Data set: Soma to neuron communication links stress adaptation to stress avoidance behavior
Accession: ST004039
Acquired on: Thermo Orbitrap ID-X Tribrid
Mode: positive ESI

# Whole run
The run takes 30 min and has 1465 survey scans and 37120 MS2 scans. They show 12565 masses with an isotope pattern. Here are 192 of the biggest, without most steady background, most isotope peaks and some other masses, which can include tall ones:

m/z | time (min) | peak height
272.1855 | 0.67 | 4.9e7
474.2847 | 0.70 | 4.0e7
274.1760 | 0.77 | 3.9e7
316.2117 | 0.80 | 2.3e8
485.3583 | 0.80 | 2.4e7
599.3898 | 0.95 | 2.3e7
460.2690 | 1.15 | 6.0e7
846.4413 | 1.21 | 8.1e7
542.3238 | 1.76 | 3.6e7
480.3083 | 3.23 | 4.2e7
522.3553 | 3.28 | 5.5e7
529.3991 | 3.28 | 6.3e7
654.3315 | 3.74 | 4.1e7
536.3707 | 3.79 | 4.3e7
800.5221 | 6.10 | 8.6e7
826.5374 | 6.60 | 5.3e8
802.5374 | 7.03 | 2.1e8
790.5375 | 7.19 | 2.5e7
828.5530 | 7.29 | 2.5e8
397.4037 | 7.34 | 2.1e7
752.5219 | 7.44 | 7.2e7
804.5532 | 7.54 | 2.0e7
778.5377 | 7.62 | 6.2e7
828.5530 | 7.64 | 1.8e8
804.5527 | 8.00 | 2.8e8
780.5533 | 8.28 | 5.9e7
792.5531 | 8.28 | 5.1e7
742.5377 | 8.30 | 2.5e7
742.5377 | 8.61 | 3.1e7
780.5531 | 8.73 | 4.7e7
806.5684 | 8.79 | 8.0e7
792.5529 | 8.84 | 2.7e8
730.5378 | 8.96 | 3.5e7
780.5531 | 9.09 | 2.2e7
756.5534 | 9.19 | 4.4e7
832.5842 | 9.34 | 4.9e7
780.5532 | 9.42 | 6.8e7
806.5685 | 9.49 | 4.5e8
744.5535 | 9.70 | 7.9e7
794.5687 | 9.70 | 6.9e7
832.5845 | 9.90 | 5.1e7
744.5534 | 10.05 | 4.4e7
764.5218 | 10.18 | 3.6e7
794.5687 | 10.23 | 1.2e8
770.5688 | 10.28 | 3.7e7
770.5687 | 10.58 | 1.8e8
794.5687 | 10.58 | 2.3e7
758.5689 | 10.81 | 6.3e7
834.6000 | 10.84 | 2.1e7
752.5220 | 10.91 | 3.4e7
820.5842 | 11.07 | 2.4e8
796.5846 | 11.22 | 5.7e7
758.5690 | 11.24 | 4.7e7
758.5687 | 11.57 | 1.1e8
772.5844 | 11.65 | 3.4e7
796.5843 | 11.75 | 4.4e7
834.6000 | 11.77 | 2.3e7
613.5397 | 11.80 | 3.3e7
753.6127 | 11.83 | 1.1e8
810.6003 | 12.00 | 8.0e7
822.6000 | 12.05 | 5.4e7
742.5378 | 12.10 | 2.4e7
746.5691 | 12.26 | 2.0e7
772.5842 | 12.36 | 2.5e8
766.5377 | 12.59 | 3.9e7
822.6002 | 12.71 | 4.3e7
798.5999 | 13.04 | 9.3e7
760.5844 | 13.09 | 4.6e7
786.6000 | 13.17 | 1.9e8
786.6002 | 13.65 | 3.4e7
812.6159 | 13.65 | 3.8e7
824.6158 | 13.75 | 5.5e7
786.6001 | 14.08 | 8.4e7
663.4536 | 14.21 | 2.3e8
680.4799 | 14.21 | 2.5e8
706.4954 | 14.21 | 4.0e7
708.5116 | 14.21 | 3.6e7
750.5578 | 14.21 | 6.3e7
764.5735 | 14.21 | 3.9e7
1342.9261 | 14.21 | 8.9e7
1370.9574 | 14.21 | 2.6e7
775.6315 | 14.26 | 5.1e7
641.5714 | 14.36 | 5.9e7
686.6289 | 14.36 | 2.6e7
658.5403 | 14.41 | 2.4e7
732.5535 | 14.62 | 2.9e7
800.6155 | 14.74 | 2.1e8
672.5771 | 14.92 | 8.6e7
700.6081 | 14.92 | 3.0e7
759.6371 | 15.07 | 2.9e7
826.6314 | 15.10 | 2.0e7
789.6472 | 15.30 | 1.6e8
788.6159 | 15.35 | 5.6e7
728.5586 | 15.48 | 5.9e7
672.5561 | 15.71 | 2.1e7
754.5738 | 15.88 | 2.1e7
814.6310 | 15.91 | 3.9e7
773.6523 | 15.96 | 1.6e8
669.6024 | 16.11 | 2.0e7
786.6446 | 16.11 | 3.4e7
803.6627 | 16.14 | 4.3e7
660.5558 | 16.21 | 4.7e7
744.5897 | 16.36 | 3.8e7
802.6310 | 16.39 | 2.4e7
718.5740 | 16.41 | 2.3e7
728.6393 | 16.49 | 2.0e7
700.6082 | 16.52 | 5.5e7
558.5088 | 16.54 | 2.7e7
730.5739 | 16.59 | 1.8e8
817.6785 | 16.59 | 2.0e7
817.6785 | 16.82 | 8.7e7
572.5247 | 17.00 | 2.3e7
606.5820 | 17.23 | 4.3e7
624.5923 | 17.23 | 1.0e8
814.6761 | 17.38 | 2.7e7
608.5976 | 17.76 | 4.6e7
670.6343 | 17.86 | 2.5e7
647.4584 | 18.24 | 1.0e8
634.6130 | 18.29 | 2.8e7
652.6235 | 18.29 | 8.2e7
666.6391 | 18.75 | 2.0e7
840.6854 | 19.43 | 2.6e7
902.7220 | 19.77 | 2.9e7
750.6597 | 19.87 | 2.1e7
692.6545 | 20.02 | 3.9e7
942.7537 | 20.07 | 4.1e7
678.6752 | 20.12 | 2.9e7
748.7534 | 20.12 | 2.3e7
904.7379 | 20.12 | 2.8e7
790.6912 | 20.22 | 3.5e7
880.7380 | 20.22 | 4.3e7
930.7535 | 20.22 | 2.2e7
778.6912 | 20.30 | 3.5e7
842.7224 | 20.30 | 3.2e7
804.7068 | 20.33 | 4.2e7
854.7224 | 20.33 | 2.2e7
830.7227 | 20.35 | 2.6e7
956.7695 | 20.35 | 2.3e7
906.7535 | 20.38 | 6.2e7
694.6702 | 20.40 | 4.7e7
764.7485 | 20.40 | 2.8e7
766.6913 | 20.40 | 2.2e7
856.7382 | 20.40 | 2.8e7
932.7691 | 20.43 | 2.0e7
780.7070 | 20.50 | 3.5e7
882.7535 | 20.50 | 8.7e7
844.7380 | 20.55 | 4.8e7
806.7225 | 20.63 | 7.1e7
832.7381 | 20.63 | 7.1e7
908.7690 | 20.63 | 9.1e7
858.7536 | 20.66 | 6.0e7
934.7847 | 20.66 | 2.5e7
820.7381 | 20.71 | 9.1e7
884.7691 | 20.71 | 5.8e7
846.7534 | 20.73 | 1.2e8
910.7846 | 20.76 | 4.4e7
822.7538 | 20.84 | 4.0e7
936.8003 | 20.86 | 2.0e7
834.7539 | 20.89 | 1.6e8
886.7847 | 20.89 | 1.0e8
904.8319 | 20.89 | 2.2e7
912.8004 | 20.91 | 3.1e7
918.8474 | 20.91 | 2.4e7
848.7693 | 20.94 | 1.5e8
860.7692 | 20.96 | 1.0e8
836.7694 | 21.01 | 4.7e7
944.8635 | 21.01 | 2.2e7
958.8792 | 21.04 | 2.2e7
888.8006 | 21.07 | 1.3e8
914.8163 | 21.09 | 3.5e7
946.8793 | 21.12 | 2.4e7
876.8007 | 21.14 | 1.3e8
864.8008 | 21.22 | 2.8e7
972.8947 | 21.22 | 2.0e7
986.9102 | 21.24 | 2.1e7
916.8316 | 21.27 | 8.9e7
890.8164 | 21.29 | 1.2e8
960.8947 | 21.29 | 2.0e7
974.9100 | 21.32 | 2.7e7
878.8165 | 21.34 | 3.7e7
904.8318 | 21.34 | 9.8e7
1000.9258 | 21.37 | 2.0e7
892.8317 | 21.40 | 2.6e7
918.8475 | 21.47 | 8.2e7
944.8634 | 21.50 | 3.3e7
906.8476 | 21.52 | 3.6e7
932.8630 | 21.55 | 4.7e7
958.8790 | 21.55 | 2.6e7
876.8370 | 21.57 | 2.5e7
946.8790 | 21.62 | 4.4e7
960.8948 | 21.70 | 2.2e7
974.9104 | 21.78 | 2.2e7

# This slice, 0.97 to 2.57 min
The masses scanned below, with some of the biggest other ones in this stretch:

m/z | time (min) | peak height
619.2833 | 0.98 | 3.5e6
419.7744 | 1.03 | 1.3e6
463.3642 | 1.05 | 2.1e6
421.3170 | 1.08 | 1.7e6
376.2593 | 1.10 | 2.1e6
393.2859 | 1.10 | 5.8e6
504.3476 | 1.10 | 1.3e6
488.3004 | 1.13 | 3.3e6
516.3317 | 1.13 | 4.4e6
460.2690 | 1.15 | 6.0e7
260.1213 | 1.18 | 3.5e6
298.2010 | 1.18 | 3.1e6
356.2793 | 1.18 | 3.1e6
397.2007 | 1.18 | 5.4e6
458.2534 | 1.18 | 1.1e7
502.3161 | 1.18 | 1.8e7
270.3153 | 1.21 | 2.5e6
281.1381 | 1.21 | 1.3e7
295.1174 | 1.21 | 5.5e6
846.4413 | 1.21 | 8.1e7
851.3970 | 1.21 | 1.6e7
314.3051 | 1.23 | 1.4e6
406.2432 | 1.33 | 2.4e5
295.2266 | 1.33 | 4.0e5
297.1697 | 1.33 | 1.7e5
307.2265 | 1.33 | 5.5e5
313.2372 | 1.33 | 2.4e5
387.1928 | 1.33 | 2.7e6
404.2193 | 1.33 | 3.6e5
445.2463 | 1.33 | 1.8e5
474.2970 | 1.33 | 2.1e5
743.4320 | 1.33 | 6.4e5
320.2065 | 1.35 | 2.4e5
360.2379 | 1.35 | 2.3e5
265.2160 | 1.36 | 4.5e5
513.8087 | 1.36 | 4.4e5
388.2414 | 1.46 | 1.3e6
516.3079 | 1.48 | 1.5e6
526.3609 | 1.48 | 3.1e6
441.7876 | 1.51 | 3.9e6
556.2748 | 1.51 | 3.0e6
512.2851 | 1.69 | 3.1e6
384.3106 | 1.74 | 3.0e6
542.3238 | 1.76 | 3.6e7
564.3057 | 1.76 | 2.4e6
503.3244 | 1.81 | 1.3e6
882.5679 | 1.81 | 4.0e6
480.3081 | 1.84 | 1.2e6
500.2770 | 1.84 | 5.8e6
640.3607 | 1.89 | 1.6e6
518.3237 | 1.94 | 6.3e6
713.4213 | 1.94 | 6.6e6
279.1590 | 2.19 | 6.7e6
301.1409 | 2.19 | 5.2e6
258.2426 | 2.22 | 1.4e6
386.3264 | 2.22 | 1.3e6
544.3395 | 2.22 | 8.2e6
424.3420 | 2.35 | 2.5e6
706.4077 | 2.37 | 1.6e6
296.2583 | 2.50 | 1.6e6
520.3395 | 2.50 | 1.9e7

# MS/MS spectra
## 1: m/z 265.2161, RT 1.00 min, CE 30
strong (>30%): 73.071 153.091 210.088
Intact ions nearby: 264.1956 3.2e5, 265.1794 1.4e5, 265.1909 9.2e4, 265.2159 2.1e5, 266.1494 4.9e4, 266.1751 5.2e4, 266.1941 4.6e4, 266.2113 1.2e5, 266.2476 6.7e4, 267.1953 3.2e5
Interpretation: Tentative composition C17H29O2+. A better scan would help confirm this. The spectrum may be mixed.

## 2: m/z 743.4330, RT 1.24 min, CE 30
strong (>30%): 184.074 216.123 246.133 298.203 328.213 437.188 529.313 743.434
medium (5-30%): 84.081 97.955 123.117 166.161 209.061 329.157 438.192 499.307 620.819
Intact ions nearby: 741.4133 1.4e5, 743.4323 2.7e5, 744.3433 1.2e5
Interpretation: Low-mass fragments fit 123.117 C9H15+, 84.081 C5H10N+. Possible markers: 84.081 (lysine or pipecolate immonium). Formula: undetermined. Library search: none.

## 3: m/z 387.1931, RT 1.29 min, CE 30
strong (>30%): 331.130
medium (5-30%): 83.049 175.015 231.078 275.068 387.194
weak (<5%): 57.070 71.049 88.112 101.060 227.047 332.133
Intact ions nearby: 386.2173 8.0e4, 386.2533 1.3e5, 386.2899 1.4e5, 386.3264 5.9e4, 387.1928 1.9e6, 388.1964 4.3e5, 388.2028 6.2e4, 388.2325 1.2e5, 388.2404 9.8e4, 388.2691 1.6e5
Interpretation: Precursor loses C4H8 to 331.130. Ranked ion formulas (unconfirmed): C19H32O6P+ 0.83; C24H28NaO3+ 0.10. Top candidate: [M+H]+ of C19H31O6P. Under C19H32O6P+: fragment formulas: 331.130 C15H24O6P+, 275.068 C11H16O6P+, 231.078 C10H16O4P+, 175.015 C6H8O4P+, 101.060 C5H9O2+, 83.049 C5H7O+. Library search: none.

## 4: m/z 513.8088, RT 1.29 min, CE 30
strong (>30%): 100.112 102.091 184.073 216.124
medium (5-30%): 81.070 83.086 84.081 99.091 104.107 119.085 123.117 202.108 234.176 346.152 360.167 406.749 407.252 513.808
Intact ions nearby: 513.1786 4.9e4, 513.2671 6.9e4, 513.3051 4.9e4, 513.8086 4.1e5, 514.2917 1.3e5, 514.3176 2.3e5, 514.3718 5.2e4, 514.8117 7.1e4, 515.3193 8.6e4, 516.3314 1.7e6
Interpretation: Low-mass fragments fit 123.117 C9H15+, 119.085 C9H11+, 104.107 C5H14NO+, 102.091 C5H12NO+, 100.112 C6H14N+, 99.091 C5H11N2+, 84.081 C5H10N+, 83.086 C6H11+, 81.070 C6H9+. Formula: undetermined. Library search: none. The spectrum may be mixed.

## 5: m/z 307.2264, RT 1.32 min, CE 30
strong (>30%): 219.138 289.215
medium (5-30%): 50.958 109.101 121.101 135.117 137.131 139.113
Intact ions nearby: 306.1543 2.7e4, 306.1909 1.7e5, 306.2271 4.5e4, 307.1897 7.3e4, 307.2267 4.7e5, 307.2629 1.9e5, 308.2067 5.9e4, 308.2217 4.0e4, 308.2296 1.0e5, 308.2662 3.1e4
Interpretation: Likely formula C19H30O3 ([M+H]+, ion C19H31O3+). Estimated probability 0.86.
Fragment ions: 109.101 = C8H13+; 121.101 = C9H13+; 135.117 = C10H15+; 137.131 = C10H17+; 219.138 = C14H19O2+ loss of C5H12O; 289.215 = C19H29O2+ loss of H2O

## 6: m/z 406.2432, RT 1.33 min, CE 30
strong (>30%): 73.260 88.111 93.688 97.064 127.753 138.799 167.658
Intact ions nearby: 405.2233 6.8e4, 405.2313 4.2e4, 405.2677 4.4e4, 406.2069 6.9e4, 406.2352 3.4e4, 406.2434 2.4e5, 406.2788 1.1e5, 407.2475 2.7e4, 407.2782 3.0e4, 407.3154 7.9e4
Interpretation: Tentative composition C19H36NO8+. A better scan would help confirm this. Much of the strong signal is not assigned to this ion.

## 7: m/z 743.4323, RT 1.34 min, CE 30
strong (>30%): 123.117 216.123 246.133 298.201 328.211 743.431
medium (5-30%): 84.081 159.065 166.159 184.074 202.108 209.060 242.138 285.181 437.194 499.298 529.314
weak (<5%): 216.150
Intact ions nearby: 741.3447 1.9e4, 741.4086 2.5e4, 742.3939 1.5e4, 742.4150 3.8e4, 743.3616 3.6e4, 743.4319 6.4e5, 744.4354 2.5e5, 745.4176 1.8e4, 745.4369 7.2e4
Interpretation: Low-mass fragments fit 159.065 C7H11O4+, 123.117 C9H15+, 84.081 C5H10N+. Formula: undetermined. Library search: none.

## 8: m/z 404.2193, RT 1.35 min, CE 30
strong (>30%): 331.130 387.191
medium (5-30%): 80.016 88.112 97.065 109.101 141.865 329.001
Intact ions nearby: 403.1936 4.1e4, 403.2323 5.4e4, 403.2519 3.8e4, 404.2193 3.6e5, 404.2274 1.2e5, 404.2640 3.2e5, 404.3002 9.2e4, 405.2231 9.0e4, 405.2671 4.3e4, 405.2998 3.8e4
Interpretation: Precursor loses NH3 to 387.191. Low-mass fragments fit 97.065 C6H9O+, 88.112 C5H14N+. Formula: undetermined. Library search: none. The spectrum may be mixed.

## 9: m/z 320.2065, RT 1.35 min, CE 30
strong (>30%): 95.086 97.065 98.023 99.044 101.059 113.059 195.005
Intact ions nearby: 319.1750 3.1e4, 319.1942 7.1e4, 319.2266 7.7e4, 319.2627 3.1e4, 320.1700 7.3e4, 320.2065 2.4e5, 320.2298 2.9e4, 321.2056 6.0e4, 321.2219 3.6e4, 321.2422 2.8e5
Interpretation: Tentative composition C15H30NO6+. Estimated probability 0.73.
Fragment ions: 95.086 = C7H11+; 97.065 = C6H9O+; 98.023 = C4H4NO2+; 99.044 = C5H7O2+; 101.059 = C5H9O2+; 113.059 = C6H9O2+
Candidates for C15H26O6 [M+NH4]+, with the chance of each: CCCOC1C(C2COC(C)(C)O2)OC2OC(C)(C)OC21 (0.13); other (0.87)

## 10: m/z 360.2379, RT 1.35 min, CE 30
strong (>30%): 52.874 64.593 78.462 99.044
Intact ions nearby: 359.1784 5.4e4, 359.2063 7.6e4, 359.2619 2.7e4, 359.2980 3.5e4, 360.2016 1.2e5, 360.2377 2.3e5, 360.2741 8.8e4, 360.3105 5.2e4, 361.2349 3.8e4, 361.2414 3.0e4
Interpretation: The ion is C18H34NO6+. Another ion of the same compound would help confirm this. Much of the strong signal is not assigned to this ion. The spectrum may be mixed.

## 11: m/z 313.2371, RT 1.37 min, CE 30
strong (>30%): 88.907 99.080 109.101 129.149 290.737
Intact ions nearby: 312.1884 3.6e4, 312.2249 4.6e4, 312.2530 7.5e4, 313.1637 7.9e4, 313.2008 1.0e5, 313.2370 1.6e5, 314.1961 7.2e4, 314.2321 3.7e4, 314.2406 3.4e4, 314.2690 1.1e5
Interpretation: Tentative composition C18H33O4+. Much of the strong signal is not assigned to this ion. The spectrum may be mixed.

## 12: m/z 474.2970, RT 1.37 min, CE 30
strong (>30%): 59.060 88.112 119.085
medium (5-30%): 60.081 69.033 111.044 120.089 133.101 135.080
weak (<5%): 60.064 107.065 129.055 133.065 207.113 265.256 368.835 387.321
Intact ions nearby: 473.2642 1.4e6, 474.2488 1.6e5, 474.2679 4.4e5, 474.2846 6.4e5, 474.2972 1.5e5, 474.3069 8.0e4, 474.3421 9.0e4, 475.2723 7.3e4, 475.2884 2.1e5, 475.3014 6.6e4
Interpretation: Low-mass fragments fit 135.080 C9H11O+, 119.085 C9H11+, 111.044 C6H7O2+, 88.112 C5H14N+, 69.033 C4H5O+, 60.081 C3H10N+, 59.060 C2H7N2+. Formula: undetermined. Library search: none. The spectrum may be mixed.

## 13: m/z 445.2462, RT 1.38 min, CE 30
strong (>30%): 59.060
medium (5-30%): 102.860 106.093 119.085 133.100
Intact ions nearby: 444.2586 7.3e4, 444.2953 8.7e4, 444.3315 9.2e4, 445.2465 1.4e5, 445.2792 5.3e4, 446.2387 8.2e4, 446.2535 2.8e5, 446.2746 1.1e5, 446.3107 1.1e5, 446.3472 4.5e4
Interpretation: Low-mass fragments fit 119.085 C9H11+, 59.060 C2H7N2+. Formula: undetermined. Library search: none.

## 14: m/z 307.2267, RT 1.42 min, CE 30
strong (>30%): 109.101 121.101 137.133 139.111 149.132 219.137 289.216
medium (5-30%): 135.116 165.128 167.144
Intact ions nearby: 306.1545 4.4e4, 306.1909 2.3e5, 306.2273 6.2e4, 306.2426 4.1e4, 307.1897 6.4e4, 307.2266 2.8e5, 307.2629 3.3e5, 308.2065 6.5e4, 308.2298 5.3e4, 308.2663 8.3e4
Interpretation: The ion is C19H31O3+. Estimated probability 0.99.
Fragment ions: 109.101 = C8H13+; 121.101 = C9H13+; 135.116 = C10H15+; 137.133 = C10H17+; 139.111 = C9H15O+; 149.132 = C11H17+; 219.137 = C14H19O2+ loss of C5H12O; 289.216 = C19H29O2+ loss of H2O

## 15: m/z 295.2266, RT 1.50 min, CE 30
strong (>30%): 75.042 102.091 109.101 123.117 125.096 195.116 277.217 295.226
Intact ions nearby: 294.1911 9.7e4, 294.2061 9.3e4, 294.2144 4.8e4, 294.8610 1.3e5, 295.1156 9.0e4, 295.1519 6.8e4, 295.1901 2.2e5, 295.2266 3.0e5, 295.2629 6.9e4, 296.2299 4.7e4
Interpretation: Tentative composition C18H31O3+. The spectrum may be mixed.

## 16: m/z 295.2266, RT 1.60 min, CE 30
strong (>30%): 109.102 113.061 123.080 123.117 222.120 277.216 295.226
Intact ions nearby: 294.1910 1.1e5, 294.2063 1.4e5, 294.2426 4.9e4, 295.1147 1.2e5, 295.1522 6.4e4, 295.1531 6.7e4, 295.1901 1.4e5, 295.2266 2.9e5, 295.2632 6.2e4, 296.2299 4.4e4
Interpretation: Likely formula C18H30O3 ([M+H]+, ion C18H31O3+). Estimated probability 0.72. The spectrum may be mixed.
Fragment ions: 109.102 = C8H13+; 123.080 = C8H11O+; 123.117 = C9H15+; 277.216 = C18H29O2+ loss of H2O; 295.226 = C18H31O3+ precursor

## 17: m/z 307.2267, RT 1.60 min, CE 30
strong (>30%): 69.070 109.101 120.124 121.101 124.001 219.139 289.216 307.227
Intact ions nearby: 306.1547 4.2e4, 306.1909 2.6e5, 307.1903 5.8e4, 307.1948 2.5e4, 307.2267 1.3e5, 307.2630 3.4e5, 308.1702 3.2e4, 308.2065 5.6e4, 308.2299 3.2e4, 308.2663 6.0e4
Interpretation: Likely formula C19H30O3 ([M+H]+, ion C19H31O3+). Estimated probability 0.74. The spectrum may be mixed.
Fragment ions: 69.070 = C5H9+; 109.101 = C8H13+; 121.101 = C9H13+; 289.216 = C19H29O2+ loss of H2O; 307.227 = C19H31O3+ precursor
Candidates for C19H30O3 [M+H]+, with the chance of each: Oxandrolone, CC12COC(=O)CC1CCC1C2CCC2(C)C1CCC2(C)O (0.21); other (0.79)

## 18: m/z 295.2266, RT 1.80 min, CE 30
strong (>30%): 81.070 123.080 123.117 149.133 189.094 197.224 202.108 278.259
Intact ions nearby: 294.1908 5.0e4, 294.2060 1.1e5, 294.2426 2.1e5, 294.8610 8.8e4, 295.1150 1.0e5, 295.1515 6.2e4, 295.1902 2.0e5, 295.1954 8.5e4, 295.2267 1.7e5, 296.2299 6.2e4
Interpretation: The ion is C18H31O3+. Estimated probability 0.97. The spectrum may be mixed.
Fragment ions: 81.070 = C6H9+; 123.080 = C8H11O+; 123.117 = C9H15+; 149.133 = C11H17+

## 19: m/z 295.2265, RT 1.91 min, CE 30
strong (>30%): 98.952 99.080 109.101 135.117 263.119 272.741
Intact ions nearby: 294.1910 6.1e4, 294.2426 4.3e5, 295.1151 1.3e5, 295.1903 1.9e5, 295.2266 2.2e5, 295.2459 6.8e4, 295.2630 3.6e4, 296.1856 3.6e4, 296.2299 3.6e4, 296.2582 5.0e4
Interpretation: Tentative composition C18H31O3+. Estimated probability 0.85. The spectrum may be mixed.
Fragment ions: 99.080 = C6H11O+; 109.101 = C8H13+; 135.117 = C10H15+
Candidates for C18H30O3 [M+H]+, with the chance of each: juvenile hormone I, CCC(=CCCC(C)=CC(=O)OC)CCC1OC1(C)CC (0.20); other (0.80)

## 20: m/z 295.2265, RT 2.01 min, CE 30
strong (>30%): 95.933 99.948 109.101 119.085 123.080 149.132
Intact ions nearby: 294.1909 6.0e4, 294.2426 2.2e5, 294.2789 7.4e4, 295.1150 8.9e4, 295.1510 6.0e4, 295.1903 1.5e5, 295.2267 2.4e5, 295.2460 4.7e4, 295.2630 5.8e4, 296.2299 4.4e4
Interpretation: Tentative composition C18H31O3+. Estimated probability 0.85. The spectrum may be mixed.
Fragment ions: 109.101 = C8H13+; 119.085 = C9H11+; 123.080 = C8H11O+; 149.132 = C11H17+

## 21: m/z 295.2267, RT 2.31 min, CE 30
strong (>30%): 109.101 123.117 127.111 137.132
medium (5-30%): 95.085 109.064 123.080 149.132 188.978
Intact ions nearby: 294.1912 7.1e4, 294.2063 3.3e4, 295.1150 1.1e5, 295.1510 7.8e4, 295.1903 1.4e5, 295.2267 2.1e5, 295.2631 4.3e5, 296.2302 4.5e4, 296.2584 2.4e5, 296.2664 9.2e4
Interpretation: Likely formula C18H30O3 ([M+H]+, ion C18H31O3+). Estimated probability 0.80. The spectrum may be mixed.
Fragment ions: 95.085 = C7H11+; 109.064 = C7H9O+; 109.101 = C8H13+; 123.080 = C8H11O+; 123.117 = C9H15+; 127.111 = C8H15O+; 137.132 = C10H17+; 149.132 = C11H17+

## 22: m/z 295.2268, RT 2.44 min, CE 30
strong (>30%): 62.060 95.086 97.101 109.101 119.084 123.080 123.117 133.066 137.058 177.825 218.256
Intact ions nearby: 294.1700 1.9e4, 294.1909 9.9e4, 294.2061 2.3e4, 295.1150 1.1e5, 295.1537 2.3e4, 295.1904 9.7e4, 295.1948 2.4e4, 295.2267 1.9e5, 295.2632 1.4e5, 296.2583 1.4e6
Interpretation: The ion is C18H31O3+. A better scan would help confirm this. Estimated probability 0.97. The spectrum may be mixed.
Fragment ions: 95.086 = C7H11+; 97.101 = C7H13+; 109.101 = C8H13+; 119.084 = C9H11+; 123.080 = C8H11O+; 123.117 = C9H15+

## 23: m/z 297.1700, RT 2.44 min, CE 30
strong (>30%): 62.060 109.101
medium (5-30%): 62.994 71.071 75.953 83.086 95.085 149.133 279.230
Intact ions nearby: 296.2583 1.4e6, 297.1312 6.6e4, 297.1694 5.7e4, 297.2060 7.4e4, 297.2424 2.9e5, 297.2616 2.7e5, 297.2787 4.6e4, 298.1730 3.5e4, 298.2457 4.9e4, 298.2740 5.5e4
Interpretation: Low-mass fragments fit 109.101 C8H13+, 95.085 C7H11+, 83.086 C6H11+, 62.060 C2H8NO+. Formula: undetermined. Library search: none. The spectrum may be mixed.

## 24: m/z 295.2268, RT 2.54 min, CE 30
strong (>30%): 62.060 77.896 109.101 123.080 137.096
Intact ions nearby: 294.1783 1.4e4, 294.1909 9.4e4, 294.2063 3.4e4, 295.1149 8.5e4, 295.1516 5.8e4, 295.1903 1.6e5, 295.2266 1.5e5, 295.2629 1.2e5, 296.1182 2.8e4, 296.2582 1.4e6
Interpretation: The ion is C18H31O3+. A better scan would help confirm this. Estimated probability 0.93. The spectrum may be mixed.
Fragment ions: 109.101 = C8H13+; 123.080 = C8H11O+; 137.096 = C9H13O+

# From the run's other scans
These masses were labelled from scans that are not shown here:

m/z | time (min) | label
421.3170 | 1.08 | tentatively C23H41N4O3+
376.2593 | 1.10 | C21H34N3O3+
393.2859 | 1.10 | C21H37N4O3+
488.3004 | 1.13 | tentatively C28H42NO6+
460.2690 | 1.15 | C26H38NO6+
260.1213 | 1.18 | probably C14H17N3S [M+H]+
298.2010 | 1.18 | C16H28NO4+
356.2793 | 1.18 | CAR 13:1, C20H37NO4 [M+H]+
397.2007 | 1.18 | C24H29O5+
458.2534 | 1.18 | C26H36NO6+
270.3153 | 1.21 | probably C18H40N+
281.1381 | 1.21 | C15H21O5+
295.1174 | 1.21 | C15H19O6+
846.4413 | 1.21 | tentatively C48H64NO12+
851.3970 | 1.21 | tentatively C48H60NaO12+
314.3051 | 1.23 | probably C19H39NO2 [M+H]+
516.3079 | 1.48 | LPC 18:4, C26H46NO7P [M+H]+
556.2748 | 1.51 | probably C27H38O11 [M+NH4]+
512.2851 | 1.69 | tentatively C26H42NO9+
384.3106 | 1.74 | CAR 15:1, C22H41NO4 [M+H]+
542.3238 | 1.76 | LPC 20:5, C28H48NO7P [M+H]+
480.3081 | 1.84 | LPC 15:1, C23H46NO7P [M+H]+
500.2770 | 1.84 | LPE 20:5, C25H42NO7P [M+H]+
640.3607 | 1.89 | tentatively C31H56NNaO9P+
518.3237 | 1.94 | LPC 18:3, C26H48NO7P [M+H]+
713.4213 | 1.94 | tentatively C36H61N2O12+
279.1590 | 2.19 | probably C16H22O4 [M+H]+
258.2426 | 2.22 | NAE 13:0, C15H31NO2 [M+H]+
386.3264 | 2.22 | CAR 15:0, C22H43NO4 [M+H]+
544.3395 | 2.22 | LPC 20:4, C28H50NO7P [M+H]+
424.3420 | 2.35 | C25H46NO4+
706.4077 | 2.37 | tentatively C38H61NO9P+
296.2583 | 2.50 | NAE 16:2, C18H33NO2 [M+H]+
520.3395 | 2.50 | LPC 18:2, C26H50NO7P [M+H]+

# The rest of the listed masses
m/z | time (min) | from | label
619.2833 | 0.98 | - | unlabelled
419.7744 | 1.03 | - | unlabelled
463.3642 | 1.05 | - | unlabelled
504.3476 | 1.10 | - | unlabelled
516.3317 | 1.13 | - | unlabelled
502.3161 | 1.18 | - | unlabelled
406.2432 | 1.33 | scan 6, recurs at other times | tentatively C19H36NO8+ (the spectrum may be mixed) (perhaps background, or a peak's tail)
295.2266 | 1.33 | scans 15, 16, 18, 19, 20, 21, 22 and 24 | probably C18H30O3 [M+H]+ (the spectrum may be mixed)
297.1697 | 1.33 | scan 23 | unlabelled
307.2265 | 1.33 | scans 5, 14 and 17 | probably C19H30O3 [M+H]+
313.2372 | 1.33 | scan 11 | tentatively C18H33O4+ (the spectrum may be mixed)
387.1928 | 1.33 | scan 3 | unlabelled
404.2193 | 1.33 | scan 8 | unlabelled
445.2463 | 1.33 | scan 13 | unlabelled
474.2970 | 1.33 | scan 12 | unlabelled
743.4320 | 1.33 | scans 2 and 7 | unlabelled
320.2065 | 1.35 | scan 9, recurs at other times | tentatively C15H30NO6+ (perhaps background, or a peak's tail)
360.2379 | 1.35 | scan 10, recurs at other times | probably C18H34NO6+ (the spectrum may be mixed) (perhaps background, or a peak's tail)
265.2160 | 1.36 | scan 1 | tentatively C17H29O2+ (the spectrum may be mixed)
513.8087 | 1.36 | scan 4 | unlabelled
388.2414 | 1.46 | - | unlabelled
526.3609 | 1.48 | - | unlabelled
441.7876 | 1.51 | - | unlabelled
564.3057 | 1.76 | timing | probably [M+Na]+ of the molecule that gives 542.3238 (LPC 20:5)
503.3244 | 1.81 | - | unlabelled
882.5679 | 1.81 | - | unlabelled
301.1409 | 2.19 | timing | probably [M+Na]+ of the molecule that gives 279.1590 (C16H22O4)

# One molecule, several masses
- At 1.76 min, 2 masses probably come from one molecule, LPC 20:5 (C28H48NO7P): 542.3238 [M+H]+ and 564.3057 [M+Na]+.
- At 2.19 min, 2 masses probably come from one molecule, C16H22O4: 279.1590 [M+H]+ and 301.1409 [M+Na]+.